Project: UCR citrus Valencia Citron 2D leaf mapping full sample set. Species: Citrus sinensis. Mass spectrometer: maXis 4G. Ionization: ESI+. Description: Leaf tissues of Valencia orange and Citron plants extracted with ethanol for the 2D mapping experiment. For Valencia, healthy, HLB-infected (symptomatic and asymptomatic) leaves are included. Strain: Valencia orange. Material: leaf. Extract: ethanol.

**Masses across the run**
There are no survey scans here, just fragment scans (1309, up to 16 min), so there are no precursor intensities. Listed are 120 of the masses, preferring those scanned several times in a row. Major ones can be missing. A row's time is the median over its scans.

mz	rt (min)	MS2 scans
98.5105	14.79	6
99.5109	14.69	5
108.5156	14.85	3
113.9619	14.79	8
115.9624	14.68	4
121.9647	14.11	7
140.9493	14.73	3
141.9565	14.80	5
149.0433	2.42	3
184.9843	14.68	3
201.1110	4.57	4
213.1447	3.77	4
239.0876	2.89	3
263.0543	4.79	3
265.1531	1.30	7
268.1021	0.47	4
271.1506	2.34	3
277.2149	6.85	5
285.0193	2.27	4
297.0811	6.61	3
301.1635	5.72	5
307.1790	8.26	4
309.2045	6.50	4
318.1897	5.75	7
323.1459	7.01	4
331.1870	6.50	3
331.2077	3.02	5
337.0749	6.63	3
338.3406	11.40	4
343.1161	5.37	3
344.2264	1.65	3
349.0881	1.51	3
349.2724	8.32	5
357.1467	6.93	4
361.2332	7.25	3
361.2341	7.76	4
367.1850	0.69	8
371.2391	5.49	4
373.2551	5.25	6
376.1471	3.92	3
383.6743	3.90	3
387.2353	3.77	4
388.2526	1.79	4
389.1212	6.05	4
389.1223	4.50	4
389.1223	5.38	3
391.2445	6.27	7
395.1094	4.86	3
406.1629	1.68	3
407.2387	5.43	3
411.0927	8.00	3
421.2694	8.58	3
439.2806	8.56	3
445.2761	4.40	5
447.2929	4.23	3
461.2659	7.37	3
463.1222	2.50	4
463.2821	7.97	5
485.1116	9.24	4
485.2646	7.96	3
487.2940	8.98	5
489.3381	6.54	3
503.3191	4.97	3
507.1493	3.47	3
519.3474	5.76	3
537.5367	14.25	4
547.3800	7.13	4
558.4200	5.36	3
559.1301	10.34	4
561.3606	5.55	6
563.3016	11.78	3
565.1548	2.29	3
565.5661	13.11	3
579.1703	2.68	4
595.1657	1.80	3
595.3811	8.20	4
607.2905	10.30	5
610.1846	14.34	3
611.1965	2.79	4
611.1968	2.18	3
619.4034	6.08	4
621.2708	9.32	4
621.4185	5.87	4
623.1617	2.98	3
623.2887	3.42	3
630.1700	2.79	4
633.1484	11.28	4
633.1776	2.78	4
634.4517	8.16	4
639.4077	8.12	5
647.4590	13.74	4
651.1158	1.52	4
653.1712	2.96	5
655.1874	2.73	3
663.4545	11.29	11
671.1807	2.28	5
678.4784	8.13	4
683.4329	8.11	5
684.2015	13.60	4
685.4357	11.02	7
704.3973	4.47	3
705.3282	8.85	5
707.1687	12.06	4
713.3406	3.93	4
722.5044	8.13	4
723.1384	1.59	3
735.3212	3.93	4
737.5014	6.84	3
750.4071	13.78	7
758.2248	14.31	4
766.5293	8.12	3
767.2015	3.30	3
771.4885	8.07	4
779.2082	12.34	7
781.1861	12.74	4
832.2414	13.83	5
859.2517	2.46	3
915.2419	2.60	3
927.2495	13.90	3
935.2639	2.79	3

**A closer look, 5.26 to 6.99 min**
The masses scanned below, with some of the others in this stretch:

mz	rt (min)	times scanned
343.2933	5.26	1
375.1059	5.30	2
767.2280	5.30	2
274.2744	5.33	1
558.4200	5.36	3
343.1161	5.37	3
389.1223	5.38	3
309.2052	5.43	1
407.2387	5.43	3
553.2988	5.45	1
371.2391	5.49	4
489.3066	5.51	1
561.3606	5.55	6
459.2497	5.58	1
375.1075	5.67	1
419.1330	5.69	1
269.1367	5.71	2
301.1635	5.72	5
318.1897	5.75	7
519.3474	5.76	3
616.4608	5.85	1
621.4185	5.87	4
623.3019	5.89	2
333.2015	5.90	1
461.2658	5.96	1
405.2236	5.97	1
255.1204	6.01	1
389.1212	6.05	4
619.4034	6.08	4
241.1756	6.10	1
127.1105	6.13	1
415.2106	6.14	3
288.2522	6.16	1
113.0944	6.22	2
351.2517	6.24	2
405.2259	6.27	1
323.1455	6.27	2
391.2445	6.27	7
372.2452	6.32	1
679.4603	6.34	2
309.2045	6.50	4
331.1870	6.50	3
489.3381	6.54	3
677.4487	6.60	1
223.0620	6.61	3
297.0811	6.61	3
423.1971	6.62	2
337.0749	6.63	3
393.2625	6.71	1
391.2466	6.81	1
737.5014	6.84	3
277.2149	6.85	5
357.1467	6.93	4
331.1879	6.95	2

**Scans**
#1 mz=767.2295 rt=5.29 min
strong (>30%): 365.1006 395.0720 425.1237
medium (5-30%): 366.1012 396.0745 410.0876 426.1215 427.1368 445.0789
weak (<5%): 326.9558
The ion is C40H40NaO14+.
Chance of each structure for C20H20O7 [2M+Na]+: Tangeritin, COc1ccc(-c2cc(=O)c3c(OC)c(OC)c(OC)c(OC)c3o2)cc1 (0.17); none of these (0.83)

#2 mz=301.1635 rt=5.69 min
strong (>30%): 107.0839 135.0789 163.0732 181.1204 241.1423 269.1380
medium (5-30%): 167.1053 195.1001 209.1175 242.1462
Neutral losses: CH4O to 269.1380, C2H4O2 to 241.1423. Likely formula C15H24O6 ([M+H]+, ion C15H25O6+).

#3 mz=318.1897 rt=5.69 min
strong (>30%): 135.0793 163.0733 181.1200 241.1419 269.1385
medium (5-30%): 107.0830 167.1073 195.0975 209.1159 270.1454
Comes out with scan 2, and the two masses fit one molecule, C15H24O6, as [M+H]+ there and [M+NH4]+ here. The ion is then C15H28NO6+.

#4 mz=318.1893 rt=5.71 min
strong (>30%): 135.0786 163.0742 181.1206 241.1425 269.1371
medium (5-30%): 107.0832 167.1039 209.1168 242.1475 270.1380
Appears at about the same time as scan 2, and the two masses fit one molecule, C15H24O6, as [M+H]+ there and [M+NH4]+ here. So this ion is probably C15H28NO6+.

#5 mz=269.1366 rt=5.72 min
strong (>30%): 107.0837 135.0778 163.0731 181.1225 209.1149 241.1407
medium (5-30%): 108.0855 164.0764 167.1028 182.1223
Neutral losses: CO to 241.1407, C2H4O2 to 209.1149, C6H10O5 to 107.0837. The ion is C14H21O5+. A better scan would help confirm this. Much of the strong signal is not assigned to this ion.

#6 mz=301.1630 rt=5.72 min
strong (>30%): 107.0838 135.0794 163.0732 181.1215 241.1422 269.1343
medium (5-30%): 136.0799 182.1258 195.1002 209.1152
Likely formula C15H24O6 ([M+H]+, ion C15H25O6+).

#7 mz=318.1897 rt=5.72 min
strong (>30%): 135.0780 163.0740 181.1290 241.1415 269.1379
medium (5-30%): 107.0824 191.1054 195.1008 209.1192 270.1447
Appears at about the same time as scan 2, and together they fit one molecule, C15H24O6, as [M+H]+ there and [M+NH4]+ here. That would make the ion C15H28NO6+.

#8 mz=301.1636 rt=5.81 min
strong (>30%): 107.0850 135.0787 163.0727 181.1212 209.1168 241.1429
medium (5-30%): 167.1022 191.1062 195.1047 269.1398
Likely formula C15H24O6 ([M+H]+, ion C15H25O6+).

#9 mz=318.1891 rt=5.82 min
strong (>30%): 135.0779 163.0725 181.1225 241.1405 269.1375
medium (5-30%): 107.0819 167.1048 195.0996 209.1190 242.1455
Elutes with scan 2, and the two masses fit one molecule, C15H24O6, as [M+H]+ there and [M+NH4]+ here. The ion is then C15H28NO6+.

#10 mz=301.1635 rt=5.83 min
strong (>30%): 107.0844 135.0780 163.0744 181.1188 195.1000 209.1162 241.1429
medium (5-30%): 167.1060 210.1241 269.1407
Likely formula C15H24O6 ([M+H]+, ion C15H25O6+).

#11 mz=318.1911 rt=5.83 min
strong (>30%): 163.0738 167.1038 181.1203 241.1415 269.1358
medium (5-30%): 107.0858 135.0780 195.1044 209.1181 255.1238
Elutes with scan 2, and together they fit one molecule, C15H24O6, as [M+H]+ there and [M+NH4]+ here. The ion is then C15H28NO6+.

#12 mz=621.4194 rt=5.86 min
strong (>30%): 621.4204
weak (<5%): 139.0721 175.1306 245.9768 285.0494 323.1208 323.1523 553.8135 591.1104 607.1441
The ion is C30H62NaO11+. This ion alone may not settle the call.

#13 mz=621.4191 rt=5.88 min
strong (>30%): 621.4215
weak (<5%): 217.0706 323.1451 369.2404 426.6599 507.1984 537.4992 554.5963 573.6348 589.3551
Best ion formula, uncertain: C30H62NaO11+. This ion alone may not settle the call.

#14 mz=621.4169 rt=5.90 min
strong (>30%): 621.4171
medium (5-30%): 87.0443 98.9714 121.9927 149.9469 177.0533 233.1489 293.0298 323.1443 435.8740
Best ion formula, uncertain: C30H62NaO11+. This ion alone may not settle the call.

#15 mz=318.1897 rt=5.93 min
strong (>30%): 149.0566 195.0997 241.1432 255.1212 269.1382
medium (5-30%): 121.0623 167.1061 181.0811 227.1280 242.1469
This mass peaks at the same time as that of scan 2, and together they fit one molecule, C15H24O6, as [M+H]+ there and [M+NH4]+ here. That would make the ion C15H28NO6+.

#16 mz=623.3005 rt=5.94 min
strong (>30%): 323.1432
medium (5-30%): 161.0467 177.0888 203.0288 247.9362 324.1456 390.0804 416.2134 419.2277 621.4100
Best ion formula, uncertain: C30H48NaO12+. This ion alone may not settle the call.

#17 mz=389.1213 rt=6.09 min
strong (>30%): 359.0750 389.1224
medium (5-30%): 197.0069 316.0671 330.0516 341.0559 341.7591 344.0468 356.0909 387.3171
The ion is C20H21O8+. A better scan would help confirm this.

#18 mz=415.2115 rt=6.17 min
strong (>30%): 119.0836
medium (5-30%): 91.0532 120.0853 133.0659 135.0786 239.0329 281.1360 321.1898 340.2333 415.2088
Best ion formula, uncertain: C24H31O6+. A better scan would help confirm this. Much of the strong signal is not assigned to this ion.

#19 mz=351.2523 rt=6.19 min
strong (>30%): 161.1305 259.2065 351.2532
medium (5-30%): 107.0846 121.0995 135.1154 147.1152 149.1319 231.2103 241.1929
A weak lead: MG 18:4, C21H34O4, [M+H]+.

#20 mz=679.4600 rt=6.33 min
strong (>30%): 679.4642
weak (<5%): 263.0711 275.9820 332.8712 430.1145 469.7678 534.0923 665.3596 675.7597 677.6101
Best ion formula, uncertain: C33H68NaO12+. This ion alone may not settle the call.

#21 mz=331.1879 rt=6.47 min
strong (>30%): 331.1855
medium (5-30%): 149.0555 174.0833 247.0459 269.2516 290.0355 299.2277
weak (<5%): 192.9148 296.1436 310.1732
Best ion formula, uncertain: C18H28NaO4+. This ion alone may not settle the call.

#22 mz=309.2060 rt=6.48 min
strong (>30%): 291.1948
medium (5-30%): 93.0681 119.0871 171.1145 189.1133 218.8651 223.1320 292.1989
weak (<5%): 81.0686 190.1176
Neutral losses: H2O to 291.1948. Best ion formula, uncertain: C18H29O4+.

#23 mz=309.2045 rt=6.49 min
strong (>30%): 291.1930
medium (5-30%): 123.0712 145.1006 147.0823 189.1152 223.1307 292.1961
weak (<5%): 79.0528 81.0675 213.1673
Neutral losses: H2O to 291.1930. Likely formula C18H28O4 ([M+H]+, ion C18H29O4+). A better scan would help confirm this.

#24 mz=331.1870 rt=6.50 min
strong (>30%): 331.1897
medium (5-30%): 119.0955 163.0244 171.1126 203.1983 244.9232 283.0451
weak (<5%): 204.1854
Appears at about the same time as scan 23, and the two masses fit one molecule, C18H28O4, as [M+H]+ there and [M+Na]+ here. So this ion is probably C18H28NaO4+.

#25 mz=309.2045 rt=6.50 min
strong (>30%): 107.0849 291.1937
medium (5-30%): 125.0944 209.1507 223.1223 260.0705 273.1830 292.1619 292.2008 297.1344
Neutral losses: H2O to 291.1937, 2 H2O to 273.1830. Best ion formula, uncertain: C18H29O4+.

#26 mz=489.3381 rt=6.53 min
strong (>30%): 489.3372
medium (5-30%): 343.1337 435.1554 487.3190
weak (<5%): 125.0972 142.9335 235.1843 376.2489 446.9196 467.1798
Best ion formula, uncertain: C24H50NaO8+. This ion alone may not settle the call.

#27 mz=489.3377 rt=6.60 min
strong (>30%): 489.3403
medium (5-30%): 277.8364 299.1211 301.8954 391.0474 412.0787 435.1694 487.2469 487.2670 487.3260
Best ion formula, uncertain: C24H50NaO8+. This ion alone may not settle the call.

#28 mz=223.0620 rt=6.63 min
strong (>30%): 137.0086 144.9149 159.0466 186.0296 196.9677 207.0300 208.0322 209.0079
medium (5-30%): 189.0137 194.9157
Likely siloxane background ion. A better scan would help confirm this.

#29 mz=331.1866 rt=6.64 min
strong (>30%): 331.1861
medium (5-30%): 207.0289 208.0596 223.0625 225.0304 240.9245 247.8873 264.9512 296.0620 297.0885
Appears at about the same time as scan 23, and the two masses fit one molecule, C18H28O4, as [M+H]+ there and [M+Na]+ here. The ion is then C18H28NaO4+.

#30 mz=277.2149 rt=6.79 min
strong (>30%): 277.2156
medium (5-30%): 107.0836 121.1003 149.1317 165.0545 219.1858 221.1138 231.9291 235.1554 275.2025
The ion is C18H29O2+. A better scan would help confirm this.

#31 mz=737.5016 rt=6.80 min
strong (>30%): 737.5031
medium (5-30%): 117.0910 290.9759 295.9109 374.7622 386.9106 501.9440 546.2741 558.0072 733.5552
The ion is C36H74NaO13+. This ion alone may not settle the call.

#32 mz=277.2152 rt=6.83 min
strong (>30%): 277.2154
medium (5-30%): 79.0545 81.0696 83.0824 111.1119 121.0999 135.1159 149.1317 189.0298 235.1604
Best ion formula, uncertain: C18H29O2+.

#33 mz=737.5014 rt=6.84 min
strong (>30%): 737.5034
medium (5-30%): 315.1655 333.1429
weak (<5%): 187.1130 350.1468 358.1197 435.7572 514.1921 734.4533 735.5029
The ion is C36H74NaO13+. This ion alone may not settle the call.

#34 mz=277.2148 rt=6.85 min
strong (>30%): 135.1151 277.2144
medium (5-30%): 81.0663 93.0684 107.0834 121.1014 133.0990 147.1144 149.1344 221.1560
Best ion formula, uncertain: C18H29O2+.

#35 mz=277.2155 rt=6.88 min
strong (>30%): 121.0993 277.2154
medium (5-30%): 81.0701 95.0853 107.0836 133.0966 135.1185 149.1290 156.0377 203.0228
Best ion formula, uncertain: C18H29O2+. Much of the strong signal is not assigned to this ion.

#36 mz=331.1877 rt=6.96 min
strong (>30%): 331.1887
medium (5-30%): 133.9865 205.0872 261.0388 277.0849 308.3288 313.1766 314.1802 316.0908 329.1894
Neutral losses: H2O to 313.1766. Best ion formula, uncertain: C18H28NaO4+.

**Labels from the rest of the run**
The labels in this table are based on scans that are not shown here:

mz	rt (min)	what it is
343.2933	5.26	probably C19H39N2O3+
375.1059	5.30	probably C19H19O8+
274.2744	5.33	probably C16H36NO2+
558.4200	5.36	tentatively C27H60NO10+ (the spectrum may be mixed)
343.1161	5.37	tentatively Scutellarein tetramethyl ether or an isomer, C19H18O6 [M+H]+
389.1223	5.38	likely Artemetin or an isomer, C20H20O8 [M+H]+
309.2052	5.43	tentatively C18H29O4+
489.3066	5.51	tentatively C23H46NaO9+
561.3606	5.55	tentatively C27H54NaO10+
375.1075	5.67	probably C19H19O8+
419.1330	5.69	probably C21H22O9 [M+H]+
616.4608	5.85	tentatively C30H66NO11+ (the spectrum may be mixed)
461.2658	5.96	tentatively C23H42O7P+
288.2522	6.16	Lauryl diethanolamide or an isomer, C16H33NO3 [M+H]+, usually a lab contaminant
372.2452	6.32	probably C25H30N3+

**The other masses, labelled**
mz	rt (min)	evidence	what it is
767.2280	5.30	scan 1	C40H40NaO14+
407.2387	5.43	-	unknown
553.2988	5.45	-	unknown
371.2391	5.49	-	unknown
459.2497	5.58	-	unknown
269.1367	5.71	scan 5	probably C14H21O5+ (the spectrum may be mixed)
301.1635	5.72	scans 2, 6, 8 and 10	probably C15H24O6 [M+H]+
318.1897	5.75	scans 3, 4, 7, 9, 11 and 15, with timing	probably [M+NH4]+ of the molecule that gives 301.1635 (C15H24O6)
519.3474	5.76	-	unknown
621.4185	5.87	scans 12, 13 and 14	probably C30H62NaO11+
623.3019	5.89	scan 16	tentatively C30H48NaO12+
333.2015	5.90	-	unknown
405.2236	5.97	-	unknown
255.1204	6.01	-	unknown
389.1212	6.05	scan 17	probably C20H21O8+
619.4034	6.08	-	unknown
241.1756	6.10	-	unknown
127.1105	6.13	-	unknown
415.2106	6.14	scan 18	tentatively C24H31O6+ (the spectrum may be mixed)
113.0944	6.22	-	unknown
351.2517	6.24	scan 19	tentatively MG 18:4, C21H34O4 [M+H]+
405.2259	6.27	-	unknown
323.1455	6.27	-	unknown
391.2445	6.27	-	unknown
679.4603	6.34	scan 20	tentatively C33H68NaO12+
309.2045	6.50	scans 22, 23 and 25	probably C18H28O4 [M+H]+
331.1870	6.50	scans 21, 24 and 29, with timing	probably [M+Na]+ of the molecule that gives 309.2045 (C18H28O4)
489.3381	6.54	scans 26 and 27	tentatively C24H50NaO8+
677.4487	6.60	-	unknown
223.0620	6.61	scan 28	probably a siloxane background ion
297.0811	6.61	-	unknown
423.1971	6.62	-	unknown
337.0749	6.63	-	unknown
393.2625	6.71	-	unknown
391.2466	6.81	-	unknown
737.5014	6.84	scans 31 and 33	probably C36H74NaO13+
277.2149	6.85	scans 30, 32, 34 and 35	probably C18H29O2+
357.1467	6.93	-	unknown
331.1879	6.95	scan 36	tentatively C18H28NaO4+

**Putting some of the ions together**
- At 5.72 min, 2 masses probably come from one molecule, C15H24O6: 301.1635 [M+H]+ and 318.1897 [M+NH4]+.
- At 6.50 min, 2 masses probably come from one molecule, C18H28O4: 309.2045 [M+H]+ and 331.1870 [M+Na]+.